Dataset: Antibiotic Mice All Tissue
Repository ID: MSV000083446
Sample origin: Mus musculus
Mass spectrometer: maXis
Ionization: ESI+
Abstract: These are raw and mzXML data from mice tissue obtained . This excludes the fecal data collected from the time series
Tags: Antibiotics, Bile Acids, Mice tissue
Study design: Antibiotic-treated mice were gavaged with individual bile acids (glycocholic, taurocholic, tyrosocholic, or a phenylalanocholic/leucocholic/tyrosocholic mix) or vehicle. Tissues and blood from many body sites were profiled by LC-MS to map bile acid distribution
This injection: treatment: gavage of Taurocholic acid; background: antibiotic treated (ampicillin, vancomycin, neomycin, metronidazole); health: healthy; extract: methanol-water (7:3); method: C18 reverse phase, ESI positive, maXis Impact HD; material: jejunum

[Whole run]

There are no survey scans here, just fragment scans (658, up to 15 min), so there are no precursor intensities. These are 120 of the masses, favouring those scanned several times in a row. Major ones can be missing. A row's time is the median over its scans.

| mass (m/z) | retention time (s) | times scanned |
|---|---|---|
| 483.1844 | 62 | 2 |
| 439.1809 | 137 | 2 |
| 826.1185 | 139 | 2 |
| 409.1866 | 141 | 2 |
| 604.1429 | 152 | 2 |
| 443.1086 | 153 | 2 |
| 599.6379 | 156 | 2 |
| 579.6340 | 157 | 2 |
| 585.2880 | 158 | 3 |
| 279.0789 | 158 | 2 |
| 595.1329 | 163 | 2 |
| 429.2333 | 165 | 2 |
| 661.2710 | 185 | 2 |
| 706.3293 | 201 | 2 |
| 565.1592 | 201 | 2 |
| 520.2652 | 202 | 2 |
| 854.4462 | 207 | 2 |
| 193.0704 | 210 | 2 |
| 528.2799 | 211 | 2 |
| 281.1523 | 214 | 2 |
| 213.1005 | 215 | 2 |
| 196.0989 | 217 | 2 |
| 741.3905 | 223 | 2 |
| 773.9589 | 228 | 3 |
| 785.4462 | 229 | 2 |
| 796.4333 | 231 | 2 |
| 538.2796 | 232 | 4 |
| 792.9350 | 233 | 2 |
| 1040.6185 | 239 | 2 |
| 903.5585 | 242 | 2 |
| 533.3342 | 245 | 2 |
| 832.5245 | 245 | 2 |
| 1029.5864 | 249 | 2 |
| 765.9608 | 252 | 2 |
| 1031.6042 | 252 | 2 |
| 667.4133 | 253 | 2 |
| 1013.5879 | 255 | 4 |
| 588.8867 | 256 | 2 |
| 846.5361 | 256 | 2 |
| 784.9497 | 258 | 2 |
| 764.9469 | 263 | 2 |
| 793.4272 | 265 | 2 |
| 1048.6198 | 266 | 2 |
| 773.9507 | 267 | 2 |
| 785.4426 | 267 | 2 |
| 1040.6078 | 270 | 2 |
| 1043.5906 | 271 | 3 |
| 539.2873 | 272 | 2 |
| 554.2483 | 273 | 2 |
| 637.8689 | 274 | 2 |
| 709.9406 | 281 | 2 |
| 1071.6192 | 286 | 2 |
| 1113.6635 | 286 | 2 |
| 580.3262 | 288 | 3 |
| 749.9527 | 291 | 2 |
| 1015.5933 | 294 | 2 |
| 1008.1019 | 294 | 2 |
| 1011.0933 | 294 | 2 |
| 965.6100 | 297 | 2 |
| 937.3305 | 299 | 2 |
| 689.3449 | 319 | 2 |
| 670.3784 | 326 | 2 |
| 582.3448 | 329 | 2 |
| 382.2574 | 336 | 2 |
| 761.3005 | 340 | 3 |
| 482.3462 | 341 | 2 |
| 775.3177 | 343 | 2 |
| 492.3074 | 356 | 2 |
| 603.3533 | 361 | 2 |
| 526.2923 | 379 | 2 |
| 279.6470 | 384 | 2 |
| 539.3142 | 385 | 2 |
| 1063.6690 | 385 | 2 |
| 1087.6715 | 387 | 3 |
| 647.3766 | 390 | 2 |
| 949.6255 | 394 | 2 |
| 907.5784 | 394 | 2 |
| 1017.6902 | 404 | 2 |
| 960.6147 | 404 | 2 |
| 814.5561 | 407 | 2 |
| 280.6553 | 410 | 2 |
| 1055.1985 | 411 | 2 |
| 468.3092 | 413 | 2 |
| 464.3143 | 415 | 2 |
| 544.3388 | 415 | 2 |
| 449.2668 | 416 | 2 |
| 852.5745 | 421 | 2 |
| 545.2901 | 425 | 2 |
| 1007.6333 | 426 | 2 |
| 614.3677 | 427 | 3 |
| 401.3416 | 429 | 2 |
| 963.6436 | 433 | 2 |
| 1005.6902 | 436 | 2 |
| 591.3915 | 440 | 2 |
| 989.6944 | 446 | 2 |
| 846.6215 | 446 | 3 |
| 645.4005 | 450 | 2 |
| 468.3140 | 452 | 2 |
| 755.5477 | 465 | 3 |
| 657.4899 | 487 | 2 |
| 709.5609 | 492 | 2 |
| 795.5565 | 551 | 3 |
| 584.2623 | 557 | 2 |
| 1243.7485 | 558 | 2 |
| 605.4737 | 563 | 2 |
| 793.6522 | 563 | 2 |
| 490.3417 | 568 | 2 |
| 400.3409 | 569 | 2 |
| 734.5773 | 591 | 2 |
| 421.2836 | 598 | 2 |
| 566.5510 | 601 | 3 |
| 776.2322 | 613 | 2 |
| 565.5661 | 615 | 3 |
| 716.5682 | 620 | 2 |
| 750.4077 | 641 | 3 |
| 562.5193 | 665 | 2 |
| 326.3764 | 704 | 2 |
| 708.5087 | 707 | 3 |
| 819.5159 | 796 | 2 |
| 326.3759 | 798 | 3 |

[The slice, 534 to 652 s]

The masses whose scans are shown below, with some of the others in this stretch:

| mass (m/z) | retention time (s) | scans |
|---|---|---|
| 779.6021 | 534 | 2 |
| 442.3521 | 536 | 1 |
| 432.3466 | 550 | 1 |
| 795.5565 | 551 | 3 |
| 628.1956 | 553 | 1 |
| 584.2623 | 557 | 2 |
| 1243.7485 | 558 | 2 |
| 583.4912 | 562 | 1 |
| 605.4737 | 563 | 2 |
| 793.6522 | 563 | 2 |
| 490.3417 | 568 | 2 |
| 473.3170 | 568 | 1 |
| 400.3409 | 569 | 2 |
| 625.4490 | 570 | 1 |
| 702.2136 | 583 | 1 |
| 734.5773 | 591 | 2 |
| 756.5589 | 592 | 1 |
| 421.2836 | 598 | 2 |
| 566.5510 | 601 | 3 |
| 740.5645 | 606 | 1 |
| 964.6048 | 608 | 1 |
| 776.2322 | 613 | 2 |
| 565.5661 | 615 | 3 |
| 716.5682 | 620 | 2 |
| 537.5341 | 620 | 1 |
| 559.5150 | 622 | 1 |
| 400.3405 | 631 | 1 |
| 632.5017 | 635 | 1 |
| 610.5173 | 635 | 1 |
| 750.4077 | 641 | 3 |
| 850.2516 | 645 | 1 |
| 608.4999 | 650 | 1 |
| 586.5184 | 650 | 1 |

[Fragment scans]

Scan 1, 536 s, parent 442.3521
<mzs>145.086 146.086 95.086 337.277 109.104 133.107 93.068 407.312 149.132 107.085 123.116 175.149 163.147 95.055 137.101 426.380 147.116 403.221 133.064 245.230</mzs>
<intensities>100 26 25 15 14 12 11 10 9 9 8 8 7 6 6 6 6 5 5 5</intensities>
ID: Best ion formula, uncertain: C25H48NO5+.
Peak formulas, by exact mass: 337.277 C21H37O3+ loss of C4H11NO2; 175.149 C13H19+; 149.132 C11H17+; 147.116 C11H15+; 145.086 C7H13O3+; 133.064 C9H9O+; 123.116 C9H15+; 107.085 C8H11+; 95.086 C7H11+

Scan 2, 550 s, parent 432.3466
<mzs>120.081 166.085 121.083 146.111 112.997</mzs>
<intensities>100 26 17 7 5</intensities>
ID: Ion formula C27H46NO3+; adduct and structure open.
Peak formulas, by exact mass: 120.081 C8H10N+

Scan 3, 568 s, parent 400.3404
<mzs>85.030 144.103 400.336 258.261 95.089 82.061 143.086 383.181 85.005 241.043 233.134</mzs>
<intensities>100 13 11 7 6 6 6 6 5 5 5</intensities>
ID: Ion formula C23H46NO4+; adduct and structure open. Likely class: Fatty Acyls. This scan alone may not settle the call.
Peak formulas, by exact mass: 144.103 C7H14NO2+; 143.086 C11H11+; 85.030 C4H5O2+

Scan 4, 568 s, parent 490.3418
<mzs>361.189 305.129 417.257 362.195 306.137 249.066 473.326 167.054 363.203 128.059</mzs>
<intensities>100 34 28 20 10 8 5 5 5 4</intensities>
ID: Best ion formula, uncertain: C29H49NO3P+. Another ion of the same compound would help confirm this. Some main peaks are unassigned, so the spectrum may be mixed.

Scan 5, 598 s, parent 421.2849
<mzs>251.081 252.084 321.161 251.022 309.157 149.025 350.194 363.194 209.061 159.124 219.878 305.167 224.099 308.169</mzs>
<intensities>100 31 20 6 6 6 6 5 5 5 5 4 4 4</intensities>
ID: Likely formula C27H36N2O2 ([M+H]+, ion C27H37N2O2+). Likely class: Anthracenes. This scan alone may not settle the call.
Chance of each structure for C27H36N2O2 [M+H]+: 1-(2-ethylhexylamino)-4-(pentylamino)anthracene-9,10-dione, CCCCCNc1ccc(NCC(CC)CCCC)c2c1C(=O)c1ccccc1C2=O (0.09); CCCCCCCCNc1ccc(NCCCCC)c2c1C(=O)c1ccccc1C2=O (in silico) (0.08); CCCCC(CC)CNc1ccc(NCCC(C)C)c2c1C(=O)c1ccccc1C2=O (0.08); none of these (0.75)
Peak formulas, by exact mass: 321.161 C20H21N2O2+ loss of C7H16; 308.169 C20H22NO2+ loss of C7H15N; 305.167 C20H21N2O+ loss of C7H16O; 251.081 C15H11N2O2+ loss of C12H26; 209.061 C14H9O2+

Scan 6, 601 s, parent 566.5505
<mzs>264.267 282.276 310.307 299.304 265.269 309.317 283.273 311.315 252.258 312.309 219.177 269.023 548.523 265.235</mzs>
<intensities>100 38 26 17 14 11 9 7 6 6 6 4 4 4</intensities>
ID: Probably Cer 36:1;O2, C36H71NO3, as [M+H]+. This scan alone may not settle the call.
Peak formulas, by exact mass: 309.317 C21H41O+; 264.267 C18H34N+; 219.177 C15H23O+

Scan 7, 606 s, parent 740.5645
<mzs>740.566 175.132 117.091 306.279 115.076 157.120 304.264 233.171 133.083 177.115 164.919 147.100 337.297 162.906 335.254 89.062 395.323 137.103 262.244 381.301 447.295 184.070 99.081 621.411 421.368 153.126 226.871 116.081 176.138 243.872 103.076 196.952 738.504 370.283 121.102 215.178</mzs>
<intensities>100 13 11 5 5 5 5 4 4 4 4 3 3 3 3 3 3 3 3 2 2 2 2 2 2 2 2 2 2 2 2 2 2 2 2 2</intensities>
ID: Probably HexCer 34:0;O3, C40H79NO9, as [M+Na]+. Another ion of the same compound would help confirm this.
Peak formulas, by exact mass: 740.566 C40H79NNaO9+ (precursor); 335.254 C19H36NaO3+; 175.132 C9H19O3+; 153.126 C8H18NaO+; 121.102 C9H13+; 117.091 C6H13O2+; 115.076 C6H11O2+; 103.076 C5H11O2+; 99.081 C6H11O+

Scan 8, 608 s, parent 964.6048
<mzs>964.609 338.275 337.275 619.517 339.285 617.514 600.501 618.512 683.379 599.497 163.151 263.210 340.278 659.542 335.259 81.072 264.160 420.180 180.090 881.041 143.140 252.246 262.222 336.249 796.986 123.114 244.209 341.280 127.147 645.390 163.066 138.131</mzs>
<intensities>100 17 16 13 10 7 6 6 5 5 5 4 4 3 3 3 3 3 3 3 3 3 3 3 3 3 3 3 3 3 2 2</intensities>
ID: Low-mass fragments fit 163.151 C12H19+, 127.147 C9H19+, 81.072 C6H9+.

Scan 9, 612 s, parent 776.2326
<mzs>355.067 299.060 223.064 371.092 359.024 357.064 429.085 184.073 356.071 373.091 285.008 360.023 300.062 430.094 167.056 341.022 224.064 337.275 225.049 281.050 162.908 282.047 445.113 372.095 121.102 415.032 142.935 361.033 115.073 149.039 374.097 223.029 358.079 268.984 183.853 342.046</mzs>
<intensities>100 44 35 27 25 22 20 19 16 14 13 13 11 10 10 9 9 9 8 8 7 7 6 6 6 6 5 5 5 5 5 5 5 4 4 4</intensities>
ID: Reads as siloxane background ion.

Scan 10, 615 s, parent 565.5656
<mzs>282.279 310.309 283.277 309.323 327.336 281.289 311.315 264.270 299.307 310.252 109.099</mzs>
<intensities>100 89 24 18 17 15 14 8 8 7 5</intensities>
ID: Likely N-[2-(hexadecanoylamino)ethyl]octadecanamide, CCCCCCCCCCCCCCCCCC(=O)NCCNC(=O)CCCCCCCCCCCCCCC or a close isomer (C36H72N2O2, [M+H]+). Likely class: Fatty Acyls.
Peak formulas, by exact mass: 327.336 C20H43N2O+; 310.309 C20H40NO+; 299.307 C18H39N2O+; 283.277 C17H35N2O+; 282.279 C18H36NO+; 264.270 C18H34N+

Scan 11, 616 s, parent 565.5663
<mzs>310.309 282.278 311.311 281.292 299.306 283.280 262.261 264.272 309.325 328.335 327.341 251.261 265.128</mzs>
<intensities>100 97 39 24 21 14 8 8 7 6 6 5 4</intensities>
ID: Likely N-[2-(hexadecanoylamino)ethyl]octadecanamide, CCCCCCCCCCCCCCCCCC(=O)NCCNC(=O)CCCCCCCCCCCCCCC or a close isomer (C36H72N2O2, [M+H]+).
Peak formulas, by exact mass: 327.341 C20H43N2O+; 310.309 C20H40NO+; 309.325 C20H41N2+; 299.306 C18H39N2O+; 282.278 C18H36NO+; 264.272 C18H34N+

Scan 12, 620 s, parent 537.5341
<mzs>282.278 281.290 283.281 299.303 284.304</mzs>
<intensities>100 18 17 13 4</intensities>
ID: Tentatively N-[2-(hexadecanoylamino)ethyl]hexadecanamide, CCCCCCCCCCCCCCCC(=O)NCCNC(=O)CCCCCCCCCCCCCCC or a related isomer (C34H68N2O2, [M+H]+). Likely class: Fatty Acyls.
Peak formulas, by exact mass: 282.278 C18H36NO+

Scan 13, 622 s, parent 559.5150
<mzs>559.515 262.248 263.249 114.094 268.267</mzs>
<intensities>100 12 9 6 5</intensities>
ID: Appears at about the same time as scan 12, and the two masses fit one molecule, C34H68N2O2, as [M+H]+ there and [M+Na]+ here. The ion is then C34H68N2NaO2+.

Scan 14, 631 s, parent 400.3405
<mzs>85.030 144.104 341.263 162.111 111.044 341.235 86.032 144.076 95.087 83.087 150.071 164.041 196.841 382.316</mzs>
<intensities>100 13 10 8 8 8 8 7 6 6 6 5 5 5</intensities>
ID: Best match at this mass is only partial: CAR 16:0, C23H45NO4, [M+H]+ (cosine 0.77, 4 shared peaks). Formula candidates: C23H46NO4+ 0.45. Low-mass fragments fit 144.104 C7H14NO2+, 144.076 C5H10N3O2+, 95.087 C7H11+, 85.030 C4H5O2+, 83.087 C6H11+.

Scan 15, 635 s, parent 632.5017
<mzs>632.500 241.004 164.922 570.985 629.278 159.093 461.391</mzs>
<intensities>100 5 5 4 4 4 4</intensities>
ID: Ion formula C40H67NNaO3+; adduct and structure open. Another ion of the same compound would help confirm this.

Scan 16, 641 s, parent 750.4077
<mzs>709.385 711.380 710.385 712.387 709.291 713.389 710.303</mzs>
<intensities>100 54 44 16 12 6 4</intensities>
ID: Formula candidates: C39H60NO13+ 0.20.

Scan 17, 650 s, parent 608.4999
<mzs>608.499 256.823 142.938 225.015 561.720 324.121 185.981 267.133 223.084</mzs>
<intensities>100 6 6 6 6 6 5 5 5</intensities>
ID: Ion formula C38H67NNaO3+; adduct and structure open. Another ion of the same compound would help confirm this.

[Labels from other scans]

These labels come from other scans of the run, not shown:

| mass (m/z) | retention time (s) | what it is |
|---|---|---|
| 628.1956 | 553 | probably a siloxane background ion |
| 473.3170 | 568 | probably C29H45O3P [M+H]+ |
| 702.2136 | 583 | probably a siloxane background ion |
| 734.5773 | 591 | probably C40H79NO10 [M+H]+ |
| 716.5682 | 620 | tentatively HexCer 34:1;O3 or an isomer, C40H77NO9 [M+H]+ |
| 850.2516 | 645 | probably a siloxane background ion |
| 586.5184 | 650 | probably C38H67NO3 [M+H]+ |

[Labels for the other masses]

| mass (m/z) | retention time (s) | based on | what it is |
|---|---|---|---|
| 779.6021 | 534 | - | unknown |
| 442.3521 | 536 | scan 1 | tentatively C25H48NO5+ |
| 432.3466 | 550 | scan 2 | C27H46NO3+ |
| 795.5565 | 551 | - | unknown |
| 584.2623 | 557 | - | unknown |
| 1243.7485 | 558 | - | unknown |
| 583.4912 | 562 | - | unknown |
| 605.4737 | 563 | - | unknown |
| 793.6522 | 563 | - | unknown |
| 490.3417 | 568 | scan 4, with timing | probably [M+NH4]+ of the molecule that gives 473.3170 (C29H45O3P) |
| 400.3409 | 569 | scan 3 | probably C23H46NO4+ |
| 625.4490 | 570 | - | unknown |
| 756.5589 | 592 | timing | probably [M+Na]+ of the molecule that gives 734.5773 (C40H79NO10) |
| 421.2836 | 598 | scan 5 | probably C27H36N2O2 [M+H]+ |
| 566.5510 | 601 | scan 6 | likely Cer 36:1;O2, C36H71NO3 [M+H]+ |
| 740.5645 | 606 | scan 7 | likely HexCer 34:0;O3, C40H79NO9 [M+Na]+ |
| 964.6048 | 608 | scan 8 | unknown |
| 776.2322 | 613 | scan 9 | probably a siloxane background ion |
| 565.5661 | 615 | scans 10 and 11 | likely N-[2-(hexadecanoylamino)ethyl]octadecanamide or an isomer, C36H72N2O2 [M+H]+, usually a lab contaminant |
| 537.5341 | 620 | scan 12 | tentatively N-[2-(hexadecanoylamino)ethyl]hexadecanamide or an isomer, C34H68N2O2 [M+H]+, usually a lab contaminant |
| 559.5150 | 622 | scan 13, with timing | probably [M+Na]+ of the molecule that gives 537.5341 (tentatively N-[2-(hexadecanoylamino)ethyl]hexadecanamide or an isomer), usually a lab contaminant |
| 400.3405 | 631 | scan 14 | unknown |
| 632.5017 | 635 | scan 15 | probably C40H67NNaO3+ |
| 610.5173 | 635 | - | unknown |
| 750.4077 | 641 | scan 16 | unknown |
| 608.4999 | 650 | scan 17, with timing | probably [M+Na]+ of the molecule that gives 586.5184 (C38H67NO3) |

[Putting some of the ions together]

- At 568 s, 2 masses probably come from one molecule, C29H45O3P: 473.3170 [M+H]+ and 490.3417 [M+NH4]+.
- At 591 s, 2 masses probably come from one molecule, C40H79NO10: 734.5773 [M+H]+ and 756.5589 [M+Na]+.
- At 620 s, 2 masses probably come from one molecule, tentatively N-[2-(hexadecanoylamino)ethyl]hexadecanamide or an isomer (C34H68N2O2), usually a lab contaminant: 537.5341 [M+H]+ and 559.5150 [M+Na]+.
- At 650 s, 2 masses probably come from one molecule, C38H67NO3: 586.5184 [M+H]+ and 608.4999 [M+Na]+.